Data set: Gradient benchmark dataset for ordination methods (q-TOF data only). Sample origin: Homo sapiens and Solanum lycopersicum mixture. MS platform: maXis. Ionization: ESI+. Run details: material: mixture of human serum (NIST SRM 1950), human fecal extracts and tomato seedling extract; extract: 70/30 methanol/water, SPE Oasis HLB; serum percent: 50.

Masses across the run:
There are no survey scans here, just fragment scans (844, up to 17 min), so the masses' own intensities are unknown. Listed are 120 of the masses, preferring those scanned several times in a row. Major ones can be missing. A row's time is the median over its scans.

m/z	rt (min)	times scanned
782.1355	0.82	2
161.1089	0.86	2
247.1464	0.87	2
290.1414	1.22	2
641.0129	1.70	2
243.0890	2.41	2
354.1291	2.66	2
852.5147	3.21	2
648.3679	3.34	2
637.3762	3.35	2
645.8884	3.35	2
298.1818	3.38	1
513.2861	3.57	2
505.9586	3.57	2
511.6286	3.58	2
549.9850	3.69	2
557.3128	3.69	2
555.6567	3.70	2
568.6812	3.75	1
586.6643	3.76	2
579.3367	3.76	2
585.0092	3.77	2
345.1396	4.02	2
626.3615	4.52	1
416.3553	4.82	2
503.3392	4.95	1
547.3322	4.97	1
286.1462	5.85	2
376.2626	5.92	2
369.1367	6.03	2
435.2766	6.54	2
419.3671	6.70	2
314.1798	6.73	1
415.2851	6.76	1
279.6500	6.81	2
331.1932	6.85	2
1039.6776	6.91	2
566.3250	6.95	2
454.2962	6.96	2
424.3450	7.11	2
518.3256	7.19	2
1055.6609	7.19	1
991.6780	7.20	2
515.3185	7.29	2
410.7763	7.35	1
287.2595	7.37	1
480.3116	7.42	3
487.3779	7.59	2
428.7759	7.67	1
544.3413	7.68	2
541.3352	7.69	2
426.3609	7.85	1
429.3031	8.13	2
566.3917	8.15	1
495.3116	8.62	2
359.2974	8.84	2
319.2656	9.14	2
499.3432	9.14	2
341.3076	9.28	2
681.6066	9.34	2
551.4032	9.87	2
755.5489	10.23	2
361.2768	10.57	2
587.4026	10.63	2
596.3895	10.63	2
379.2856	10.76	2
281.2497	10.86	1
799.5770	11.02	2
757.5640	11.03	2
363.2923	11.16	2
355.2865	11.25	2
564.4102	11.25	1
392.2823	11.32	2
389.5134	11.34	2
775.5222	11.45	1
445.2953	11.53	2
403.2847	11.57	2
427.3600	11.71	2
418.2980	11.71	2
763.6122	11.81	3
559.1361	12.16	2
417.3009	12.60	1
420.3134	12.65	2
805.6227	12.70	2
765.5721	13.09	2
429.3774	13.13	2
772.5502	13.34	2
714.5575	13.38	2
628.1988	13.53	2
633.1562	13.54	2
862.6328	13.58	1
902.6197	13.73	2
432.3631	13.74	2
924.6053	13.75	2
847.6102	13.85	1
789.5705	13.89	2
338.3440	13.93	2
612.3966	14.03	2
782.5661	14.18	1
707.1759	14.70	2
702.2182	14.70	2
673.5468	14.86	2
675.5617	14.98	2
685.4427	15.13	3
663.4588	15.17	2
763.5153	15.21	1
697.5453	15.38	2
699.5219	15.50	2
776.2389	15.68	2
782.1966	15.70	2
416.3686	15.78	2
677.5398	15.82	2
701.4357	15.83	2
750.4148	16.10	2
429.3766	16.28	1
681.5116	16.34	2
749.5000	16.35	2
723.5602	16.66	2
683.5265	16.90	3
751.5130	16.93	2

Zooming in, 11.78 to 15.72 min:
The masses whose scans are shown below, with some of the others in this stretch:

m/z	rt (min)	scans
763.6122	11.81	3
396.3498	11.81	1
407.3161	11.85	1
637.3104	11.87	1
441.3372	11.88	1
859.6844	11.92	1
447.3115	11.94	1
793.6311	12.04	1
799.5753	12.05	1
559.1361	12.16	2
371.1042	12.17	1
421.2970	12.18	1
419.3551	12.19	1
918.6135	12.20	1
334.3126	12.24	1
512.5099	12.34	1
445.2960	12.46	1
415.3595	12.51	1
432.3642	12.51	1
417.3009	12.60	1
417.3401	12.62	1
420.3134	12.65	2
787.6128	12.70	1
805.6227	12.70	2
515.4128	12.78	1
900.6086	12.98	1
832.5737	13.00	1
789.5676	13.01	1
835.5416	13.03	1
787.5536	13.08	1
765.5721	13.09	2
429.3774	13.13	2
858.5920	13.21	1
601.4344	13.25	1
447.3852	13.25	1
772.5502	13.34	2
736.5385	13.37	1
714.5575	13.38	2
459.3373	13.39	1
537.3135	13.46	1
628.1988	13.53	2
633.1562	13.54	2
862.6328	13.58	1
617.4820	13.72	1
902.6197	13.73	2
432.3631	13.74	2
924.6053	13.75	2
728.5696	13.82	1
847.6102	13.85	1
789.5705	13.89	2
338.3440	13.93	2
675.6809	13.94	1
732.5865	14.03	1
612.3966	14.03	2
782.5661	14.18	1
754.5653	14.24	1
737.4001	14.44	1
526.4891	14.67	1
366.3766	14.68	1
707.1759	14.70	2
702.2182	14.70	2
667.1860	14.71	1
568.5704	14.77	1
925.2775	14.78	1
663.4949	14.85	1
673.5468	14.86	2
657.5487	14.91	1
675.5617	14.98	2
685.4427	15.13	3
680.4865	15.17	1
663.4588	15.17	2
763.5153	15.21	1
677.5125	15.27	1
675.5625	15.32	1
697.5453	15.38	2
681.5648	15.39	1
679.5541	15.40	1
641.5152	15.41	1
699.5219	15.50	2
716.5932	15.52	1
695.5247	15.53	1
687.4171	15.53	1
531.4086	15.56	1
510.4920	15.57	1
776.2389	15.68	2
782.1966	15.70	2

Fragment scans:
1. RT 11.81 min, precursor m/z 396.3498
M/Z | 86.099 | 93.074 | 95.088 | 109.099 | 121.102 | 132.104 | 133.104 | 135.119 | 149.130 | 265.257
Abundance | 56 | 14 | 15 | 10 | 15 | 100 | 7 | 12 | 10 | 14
Composition C24H46NO3+; not identified further. A better scan would help confirm this. Some main peaks are unassigned, so the spectrum may be mixed.

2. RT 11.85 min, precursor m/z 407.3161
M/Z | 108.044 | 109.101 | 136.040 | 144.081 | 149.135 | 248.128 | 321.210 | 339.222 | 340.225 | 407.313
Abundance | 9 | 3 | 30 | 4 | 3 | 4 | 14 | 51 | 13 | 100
Composition C23H44NaO4+; not identified further. Another ion of the same compound would help confirm this. Some main peaks are unassigned, so the spectrum may be mixed.

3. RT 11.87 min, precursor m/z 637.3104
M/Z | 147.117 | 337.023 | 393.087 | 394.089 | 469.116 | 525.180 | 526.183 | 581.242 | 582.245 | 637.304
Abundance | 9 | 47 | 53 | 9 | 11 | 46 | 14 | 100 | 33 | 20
Ion formula probably C33H51O8P2+.
Structure candidates for C33H50O8P2 [M+H]+, most likely first:
  47% CC(C)(C)c1ccc(OP2(=O)OCC3(CO2)COP(=O)(Oc2ccc(C(C)(C)C)cc2C(C)(C)C)OC3)c(C(C)(C)C)c1
  53% not listed
Peaks:
  637.304 = C33H51O8P2+ precursor
  581.242 = C29H43O8P2+ loss of C4H8
  525.180 = C25H35O8P2+ loss of C8H16
  469.116 = C21H27O8P2+ loss of C12H24
  393.087 = C15H23O8P2+
  337.023 = C11H15O8P2+
  147.117 = C11H15+

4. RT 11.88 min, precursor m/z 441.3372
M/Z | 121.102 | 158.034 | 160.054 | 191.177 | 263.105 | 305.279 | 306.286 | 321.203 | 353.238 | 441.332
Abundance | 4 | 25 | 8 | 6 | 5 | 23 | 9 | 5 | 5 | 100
Small ions: 121.102 C9H13+. No formula scored well. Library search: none.

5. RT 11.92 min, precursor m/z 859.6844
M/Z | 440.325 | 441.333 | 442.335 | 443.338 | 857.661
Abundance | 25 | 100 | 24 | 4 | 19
Ion formula probably C54H92NaO6+.
Peaks:
  441.333 = C27H46NaO3+
  440.325 = C27H45NaO3+•

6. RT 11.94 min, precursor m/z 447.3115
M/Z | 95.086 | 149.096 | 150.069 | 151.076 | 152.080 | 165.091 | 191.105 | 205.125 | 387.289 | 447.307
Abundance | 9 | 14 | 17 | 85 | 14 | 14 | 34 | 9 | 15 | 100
Ion formula probably C25H44NaO5+. Another ion of the same compound would help confirm this.
Peaks:
  447.307 = C25H44NaO5+ precursor
  387.289 = C23H40NaO3+ loss of C2H4O2
  191.105 = C10H16NaO2+
  165.091 = C10H13O2+
  151.076 = C9H11O2+
  149.096 = C10H13O+
  95.086 = C7H11+

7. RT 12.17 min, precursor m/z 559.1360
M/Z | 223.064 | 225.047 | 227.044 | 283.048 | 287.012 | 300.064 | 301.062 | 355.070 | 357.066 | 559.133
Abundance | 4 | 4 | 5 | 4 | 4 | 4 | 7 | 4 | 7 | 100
Likely siloxane background ion. A better scan would help confirm this.

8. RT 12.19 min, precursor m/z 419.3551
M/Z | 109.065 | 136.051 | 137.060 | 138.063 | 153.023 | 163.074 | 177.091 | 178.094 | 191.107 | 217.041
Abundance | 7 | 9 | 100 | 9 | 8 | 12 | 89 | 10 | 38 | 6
Ranked ion formulas (unconfirmed): C27H47O3+, score 0.78. Assuming C27H47O3+: fragments: 191.107 C12H15O2+, 177.091 C11H13O2+, 137.060 C8H9O2+, 109.065 C7H9O+. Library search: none.

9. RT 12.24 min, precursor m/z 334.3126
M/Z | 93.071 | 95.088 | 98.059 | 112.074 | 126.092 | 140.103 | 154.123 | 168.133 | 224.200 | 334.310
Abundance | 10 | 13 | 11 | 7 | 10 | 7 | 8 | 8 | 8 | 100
Ion formula probably C22H40NO+.

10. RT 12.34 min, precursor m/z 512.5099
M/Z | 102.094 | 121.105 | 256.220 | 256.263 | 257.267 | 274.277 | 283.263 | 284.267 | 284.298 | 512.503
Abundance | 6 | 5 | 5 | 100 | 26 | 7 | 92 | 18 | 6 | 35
Ion formula probably C32H66NO3+. A better scan would help confirm this.
Peaks:
  512.503 = C32H66NO3+ precursor
  283.263 = C18H35O2+
  256.263 = C16H34NO+

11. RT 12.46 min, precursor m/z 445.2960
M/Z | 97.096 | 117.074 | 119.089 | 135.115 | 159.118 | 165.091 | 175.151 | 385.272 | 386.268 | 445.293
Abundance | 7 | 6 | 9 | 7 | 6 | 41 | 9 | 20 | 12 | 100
Ion formula probably C25H42NaO5+. A better scan would help confirm this.
Peaks:
  445.293 = C25H42NaO5+ precursor
  385.272 = C23H38NaO3+ loss of C2H4O2
  165.091 = C10H13O2+
  159.118 = C12H15+

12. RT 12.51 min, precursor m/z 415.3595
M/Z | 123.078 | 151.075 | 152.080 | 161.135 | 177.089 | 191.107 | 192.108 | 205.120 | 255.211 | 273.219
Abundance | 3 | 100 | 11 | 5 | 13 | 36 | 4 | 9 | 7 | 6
Ranked ion formulas (unconfirmed): C28H47O2+, score 0.79. Assuming C28H47O2+: peaks explained: 255.211 C19H27+, 191.107 C12H15O2+, 151.075 C9H11O2+. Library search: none.

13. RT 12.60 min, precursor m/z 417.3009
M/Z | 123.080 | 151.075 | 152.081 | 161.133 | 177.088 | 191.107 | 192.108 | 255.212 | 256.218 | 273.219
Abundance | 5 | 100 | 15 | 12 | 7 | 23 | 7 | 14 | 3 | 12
Small ions: 161.133 C12H17+. Ranked ion formulas (unconfirmed): C24H42NaO4+, score 0.13. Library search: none.

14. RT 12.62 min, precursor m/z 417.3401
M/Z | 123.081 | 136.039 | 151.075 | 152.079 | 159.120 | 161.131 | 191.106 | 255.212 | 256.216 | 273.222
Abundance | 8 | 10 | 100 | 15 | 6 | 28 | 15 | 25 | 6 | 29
[M+H]+ of C27H44O3; a weak lead is Tigogenin, CC1CCC2(OC1)OC1CC3C4CCC5CC(O)CCC5(C)C4CCC3(C)C1C2C or something close to it. A better scan would help confirm this.
Structure candidates for C27H44O3 [M+H]+, most likely first:
  34% Tigogenin, CC1CCC2(OC1)OC1CC3C4CCC5CC(O)CCC5(C)C4CCC3(C)C1C2C
  19% CC1CCC2(OC1)OC1CC3C4CCC5CCC(O)CC5(C)C4CCC3(C)C1C2C
  6% CC1CCC2(OC1)OC1CC3C4CCC5CCCCC5(C)C4CC(O)C3(C)C1C2C
  5% CC1=C(CCC(C)CO)OC2CC3C4CCC5CC(O)CCC5(C)C4CCC3(C)C12
  36% not listed
Peaks:
  273.222 = C19H29O+ loss of C8H16O2
  255.212 = C19H27+ loss of C8H18O3
  191.106 = C12H15O2+
  151.075 = C9H11O2+
  123.081 = C8H11O+

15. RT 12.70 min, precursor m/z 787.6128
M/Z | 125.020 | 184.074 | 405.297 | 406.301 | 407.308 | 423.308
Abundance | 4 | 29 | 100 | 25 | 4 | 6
Ion C46H84NaO8+, likely [2M+Na]+ of C23H42O4; structure open. Another ion of the same compound would help confirm this.
Peaks:
  423.308 = C23H44NaO5+
  405.297 = C23H42NaO4+

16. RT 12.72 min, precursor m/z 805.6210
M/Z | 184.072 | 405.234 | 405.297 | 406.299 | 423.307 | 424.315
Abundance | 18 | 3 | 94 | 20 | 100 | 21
Ion formula probably C46H86NaO9+. Another ion of the same compound would help confirm this.
Peaks:
  405.297 = C23H42NaO4+

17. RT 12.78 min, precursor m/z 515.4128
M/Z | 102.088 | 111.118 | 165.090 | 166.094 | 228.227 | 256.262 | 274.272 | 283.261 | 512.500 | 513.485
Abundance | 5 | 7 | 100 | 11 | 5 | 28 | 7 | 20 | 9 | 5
Ion formula probably C33H55O4+.
Peaks:
  165.090 = C10H13O2+

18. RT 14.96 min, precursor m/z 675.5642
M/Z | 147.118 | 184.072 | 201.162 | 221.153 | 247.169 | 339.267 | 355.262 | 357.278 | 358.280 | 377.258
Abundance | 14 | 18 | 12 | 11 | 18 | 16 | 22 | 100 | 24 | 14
Ion C42H75O6+, likely [M+H]+ of C42H74O6; structure open. Likely class: Steroids and steroid derivatives. A better scan would help confirm this.
Structure candidates for C42H74O6 [M+H]+, most likely first:
  7% CCCCCCC(O)CCCCCCCCCCC(=O)OC1CCC2(C)C(CCC3C2CC(O)C2(C)C(C(C)CCC(=O)O)CCC32)C1 (in silico)
  5% CCCCCCC(O)CCCCCCCCCCC(=O)OC1CCC2(C)C(C1)CC(O)C1C2CCC2(C)C(C(C)CCC(=O)O)CCC12 (in silico)
  88% not listed
Peaks:
  357.278 = C24H37O2+
  355.262 = C24H35O2+
  247.169 = C16H23O2+

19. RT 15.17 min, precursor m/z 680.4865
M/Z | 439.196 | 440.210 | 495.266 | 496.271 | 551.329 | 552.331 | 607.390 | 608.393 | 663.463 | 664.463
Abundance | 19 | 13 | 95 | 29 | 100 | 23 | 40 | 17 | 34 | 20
[M+NH4]+ of C42H63O4P, probably Tris(2,4-di-tert-butylphenyl)phosphate, CC(C)(C)c1ccc(OP(=O)(Oc2ccc(C(C)(C)C)cc2C(C)(C)C)Oc2ccc(C(C)(C)C)cc2C(C)(C)C)c(C(C)(C)C)c1. Likely class: Organic phosphoric acids and derivatives.
Structure candidates for C42H63O4P [M+NH4]+, most likely first:
  80% Tris(2,4-di-tert-butylphenyl)phosphate, CC(C)(C)c1ccc(OP(=O)(Oc2ccc(C(C)(C)C)cc2C(C)(C)C)Oc2ccc(C(C)(C)C)cc2C(C)(C)C)c(C(C)(C)C)c1
  20% not listed
Peaks:
  664.463 = C42H65O4P+•
  607.390 = C38H56O4P+ loss of C4H11N
  551.329 = C34H48O4P+ loss of C8H19N
  495.266 = C30H40O4P+ loss of C12H27N
  440.210 = C26H33O4P+•

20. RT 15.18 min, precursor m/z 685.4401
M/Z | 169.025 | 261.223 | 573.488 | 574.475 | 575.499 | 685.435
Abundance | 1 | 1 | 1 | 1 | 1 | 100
Appears at about the same time as scan 19, and the two masses fit one molecule, C42H63O4P, as [M+NH4]+ there and [M+Na]+ here. So this ion is probably C42H63NaO4P+.

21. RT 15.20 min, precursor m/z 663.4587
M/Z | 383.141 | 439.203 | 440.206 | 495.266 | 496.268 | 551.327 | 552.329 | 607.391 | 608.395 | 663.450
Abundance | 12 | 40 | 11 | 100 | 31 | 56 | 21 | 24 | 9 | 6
Comes out with scan 19, and together they fit one molecule, C42H63O4P, as [M+NH4]+ there and [M+H]+ here. Neutral formula C42H63O4P ([M+H]+); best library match Tris(2,4-di-tert-butylphenyl)phosphate, SMILES CC(C)(C)c1ccc(OP(=O)(Oc2ccc(C(C)(C)C)cc2C(C)(C)C)Oc2ccc(C(C)(C)C)cc2C(C)(C)C)c(C(C)(C)C)c1. Stereochemistry is not determined.
Peaks:
  663.450 = C42H64O4P+ precursor
  607.391 = C38H56O4P+ loss of C4H8
  551.327 = C34H48O4P+ loss of C8H16
  495.266 = C30H40O4P+ loss of C12H24
  439.203 = C26H32O4P+
  383.141 = C22H24O4P+

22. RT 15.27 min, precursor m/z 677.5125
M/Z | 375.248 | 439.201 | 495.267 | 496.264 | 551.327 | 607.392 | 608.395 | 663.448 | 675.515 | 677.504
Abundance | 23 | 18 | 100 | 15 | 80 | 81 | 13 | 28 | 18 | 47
Composition C37H70N2NaO7+; not identified further. Another ion of the same compound would help confirm this. Some main peaks are unassigned, so the spectrum may be mixed.

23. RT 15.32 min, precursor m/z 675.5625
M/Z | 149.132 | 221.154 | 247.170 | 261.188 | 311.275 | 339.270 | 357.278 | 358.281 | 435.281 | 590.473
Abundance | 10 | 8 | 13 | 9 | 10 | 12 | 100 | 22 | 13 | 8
Ion C42H75O6+, likely [M+H]+ of C42H74O6; structure open. Likely class: Steroids and steroid derivatives.
Structure candidates for C42H74O6 [M+H]+, most likely first:
  8% CCCCCCC(O)CCCCCCCCCCC(=O)OC1CCC2(C)C(CCC3C2CC(O)C2(C)C(C(C)CCC(=O)O)CCC32)C1 (in silico)
  6% CCCCCCC(O)CCCCCCCCCCC(=O)OC1CCC2(C)C(C1)CC(O)C1C2CCC2(C)C(C(C)CCC(=O)O)CCC12 (in silico)
  86% not listed
Peaks:
  357.278 = C24H37O2+
  339.270 = C24H35O+
  311.275 = C23H35+
  247.170 = C16H23O2+
  221.154 = C14H21O2+
  149.132 = C11H17+

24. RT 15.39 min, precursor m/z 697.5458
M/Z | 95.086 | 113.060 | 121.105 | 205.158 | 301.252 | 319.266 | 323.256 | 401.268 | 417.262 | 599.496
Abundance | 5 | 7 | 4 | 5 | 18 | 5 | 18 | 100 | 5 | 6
Appears at about the same time as scan 23, and together they fit one molecule, C42H74O6, as [M+H]+ there and [M+Na]+ here. The ion is then C42H74NaO6+.
Peaks:
  417.262 = C23H38NaO5+
  323.256 = C18H36NaO3+
  205.158 = C14H21O+
  113.060 = C6H9O2+
  95.086 = C7H11+

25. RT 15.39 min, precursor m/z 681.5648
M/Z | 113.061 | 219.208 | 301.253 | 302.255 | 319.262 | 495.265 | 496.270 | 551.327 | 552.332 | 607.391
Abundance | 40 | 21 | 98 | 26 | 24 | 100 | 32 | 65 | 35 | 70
Small ions: 113.061 C6H9O2+. No formula scored well. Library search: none.

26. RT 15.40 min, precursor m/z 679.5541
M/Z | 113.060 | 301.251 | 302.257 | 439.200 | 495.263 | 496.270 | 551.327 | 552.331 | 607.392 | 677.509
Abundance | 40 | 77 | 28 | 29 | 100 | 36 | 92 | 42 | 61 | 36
Small ions: 113.060 C6H9O2+. No formula scored well. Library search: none.

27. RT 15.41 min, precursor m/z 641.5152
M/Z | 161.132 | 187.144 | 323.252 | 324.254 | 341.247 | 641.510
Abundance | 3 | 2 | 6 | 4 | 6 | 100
Ion formula probably C36H69N2O7+. Another ion of the same compound would help confirm this.
Peaks:
  641.510 = C36H69N2O7+ precursor
  341.247 = C23H33O2+
  324.254 = C19H34NO3+
  187.144 = C9H19N2O2+
  161.132 = C12H17+

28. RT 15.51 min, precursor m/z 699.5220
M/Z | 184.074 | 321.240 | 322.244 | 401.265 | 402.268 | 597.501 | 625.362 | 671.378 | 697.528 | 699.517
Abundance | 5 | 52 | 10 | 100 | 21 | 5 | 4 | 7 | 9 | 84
Ion formula probably C41H72NaO7+. A better scan would help confirm this.
Peaks:
  699.517 = C41H72NaO7+ precursor
  401.265 = C23H38NaO4+
  321.240 = C18H34NaO3+

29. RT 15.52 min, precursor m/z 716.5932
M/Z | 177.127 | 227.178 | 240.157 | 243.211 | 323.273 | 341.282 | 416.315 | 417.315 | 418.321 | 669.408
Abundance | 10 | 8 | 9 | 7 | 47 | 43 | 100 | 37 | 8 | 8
No formula scored well. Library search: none.

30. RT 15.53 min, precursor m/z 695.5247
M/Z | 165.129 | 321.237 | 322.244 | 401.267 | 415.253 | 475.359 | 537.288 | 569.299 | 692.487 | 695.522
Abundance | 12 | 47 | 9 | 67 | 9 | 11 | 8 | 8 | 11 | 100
Composition C42H72NaO6+; not identified further. Another ion of the same compound would help confirm this.

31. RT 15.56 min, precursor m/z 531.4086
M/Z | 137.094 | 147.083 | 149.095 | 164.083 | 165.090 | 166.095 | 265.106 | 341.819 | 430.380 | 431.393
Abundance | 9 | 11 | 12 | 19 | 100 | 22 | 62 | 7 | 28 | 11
[M+H]+ of C33H54O5; a weak lead is vitamin e succinate, Cc1c(C)c2c(c(C)c1OC(=O)CCC(=O)O)CCC(C)(CCCC(C)CCCC(C)CCCC(C)C)O2 or something close to it. Likely class: Prenol lipids.
Peaks:
  430.380 = C29H50O2+•
  265.106 = C14H17O5+
  165.090 = C10H13O2+
  164.083 = C10H12O2+•

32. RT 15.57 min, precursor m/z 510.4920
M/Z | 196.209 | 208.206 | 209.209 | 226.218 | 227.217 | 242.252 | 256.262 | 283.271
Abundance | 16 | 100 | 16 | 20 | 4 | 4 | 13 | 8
Tentatively the lipid Cer 32:1;O2 (C32H63NO3, [M+H]+). A better scan would help confirm this.
Peaks:
  208.206 = C14H26N+

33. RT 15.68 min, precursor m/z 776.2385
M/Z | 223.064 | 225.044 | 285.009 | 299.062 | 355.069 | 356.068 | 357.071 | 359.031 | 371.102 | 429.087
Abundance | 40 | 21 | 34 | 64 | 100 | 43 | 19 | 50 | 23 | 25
Likely siloxane background ion.

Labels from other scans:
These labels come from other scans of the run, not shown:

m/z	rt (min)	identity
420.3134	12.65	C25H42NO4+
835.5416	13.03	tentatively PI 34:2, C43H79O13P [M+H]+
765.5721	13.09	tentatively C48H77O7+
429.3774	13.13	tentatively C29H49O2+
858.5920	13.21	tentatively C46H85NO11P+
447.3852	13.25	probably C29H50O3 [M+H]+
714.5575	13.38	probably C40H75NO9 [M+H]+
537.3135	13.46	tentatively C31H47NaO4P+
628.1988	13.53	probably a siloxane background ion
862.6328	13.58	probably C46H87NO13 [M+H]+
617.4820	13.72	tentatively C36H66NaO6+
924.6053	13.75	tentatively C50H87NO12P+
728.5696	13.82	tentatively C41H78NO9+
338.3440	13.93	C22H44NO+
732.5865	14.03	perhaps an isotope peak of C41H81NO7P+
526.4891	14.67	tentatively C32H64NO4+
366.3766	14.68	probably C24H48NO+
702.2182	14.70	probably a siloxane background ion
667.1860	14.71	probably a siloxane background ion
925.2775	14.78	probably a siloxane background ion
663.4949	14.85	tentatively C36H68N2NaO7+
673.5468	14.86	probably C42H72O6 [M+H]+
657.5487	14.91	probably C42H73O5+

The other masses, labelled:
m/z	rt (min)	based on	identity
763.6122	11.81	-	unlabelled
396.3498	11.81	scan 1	probably C24H46NO3+ (the spectrum may be mixed)
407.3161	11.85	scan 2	probably C23H44NaO4+ (the spectrum may be mixed)
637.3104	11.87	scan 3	tentatively C33H51O8P2+
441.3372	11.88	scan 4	unlabelled
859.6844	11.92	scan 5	tentatively C54H92NaO6+
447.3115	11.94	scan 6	tentatively C25H44NaO5+
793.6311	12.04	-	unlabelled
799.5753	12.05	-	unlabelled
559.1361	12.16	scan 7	probably a siloxane background ion
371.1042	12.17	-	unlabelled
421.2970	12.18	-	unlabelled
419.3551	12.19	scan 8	unlabelled
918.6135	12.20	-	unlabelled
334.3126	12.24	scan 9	tentatively C22H40NO+
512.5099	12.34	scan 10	tentatively C32H66NO3+
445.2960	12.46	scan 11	tentatively C25H42NaO5+
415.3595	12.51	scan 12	unlabelled
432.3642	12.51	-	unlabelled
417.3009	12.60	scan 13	unlabelled
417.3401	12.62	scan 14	tentatively Tigogenin or an isomer, C27H44O3 [M+H]+
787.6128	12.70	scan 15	probably C23H42O4 [2M+Na]+
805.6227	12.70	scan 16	tentatively C46H86NaO9+
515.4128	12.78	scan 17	tentatively C33H55O4+
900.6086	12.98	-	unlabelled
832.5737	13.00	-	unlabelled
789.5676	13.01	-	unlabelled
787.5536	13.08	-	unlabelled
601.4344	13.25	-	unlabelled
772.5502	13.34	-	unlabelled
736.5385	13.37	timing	probably [M+Na]+ of the molecule that gives 714.5575 (C40H75NO9)
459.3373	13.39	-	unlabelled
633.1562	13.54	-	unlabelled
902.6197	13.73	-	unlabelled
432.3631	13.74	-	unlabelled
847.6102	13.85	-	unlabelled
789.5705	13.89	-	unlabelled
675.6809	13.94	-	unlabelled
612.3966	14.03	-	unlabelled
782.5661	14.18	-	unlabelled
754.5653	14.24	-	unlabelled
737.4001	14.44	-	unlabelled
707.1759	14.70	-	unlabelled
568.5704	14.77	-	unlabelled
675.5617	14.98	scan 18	probably C42H74O6 [M+H]+
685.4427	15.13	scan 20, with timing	probably [M+Na]+ of the molecule that gives 663.4588 (putatively Tris(2,4-di-tert-butylphenyl)phosphate), usually a lab contaminant
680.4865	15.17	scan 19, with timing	probably [M+NH4]+ of the molecule that gives 663.4588 (putatively Tris(2,4-di-tert-butylphenyl)phosphate), usually a lab contaminant
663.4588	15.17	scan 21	putatively Tris(2,4-di-tert-butylphenyl)phosphate, C42H63O4P [M+H]+, usually a lab contaminant
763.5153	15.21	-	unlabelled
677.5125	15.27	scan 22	probably C37H70N2NaO7+ (the spectrum may be mixed)
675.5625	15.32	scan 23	probably C42H74O6 [M+H]+
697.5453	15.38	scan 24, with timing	probably [M+Na]+ of the molecule that gives 675.5625 (C42H74O6)
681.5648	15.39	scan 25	unlabelled
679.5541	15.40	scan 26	unlabelled
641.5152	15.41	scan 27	tentatively C36H69N2O7+
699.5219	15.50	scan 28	tentatively C41H72NaO7+
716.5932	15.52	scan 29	unlabelled
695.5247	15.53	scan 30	probably C42H72NaO6+
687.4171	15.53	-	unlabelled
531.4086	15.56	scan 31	tentatively vitamin e succinate or an isomer, C33H54O5 [M+H]+
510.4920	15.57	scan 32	tentatively Cer 32:1;O2, C32H63NO3 [M+H]+
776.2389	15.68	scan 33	probably a siloxane background ion
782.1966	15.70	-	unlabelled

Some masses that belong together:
- At 13.38 min, 2 masses probably come from one molecule, C40H75NO9: 714.5575 [M+H]+ and 736.5385 [M+Na]+.
- At 15.17 min, 3 masses probably come from one molecule, putatively Tris(2,4-di-tert-butylphenyl)phosphate (C42H63O4P), usually a lab contaminant: 663.4588 [M+H]+, 685.4427 [M+Na]+ and 680.4865 [M+NH4]+.
- At 15.32 min, 2 masses probably come from one molecule, C42H74O6: 675.5625 [M+H]+ and 697.5453 [M+Na]+.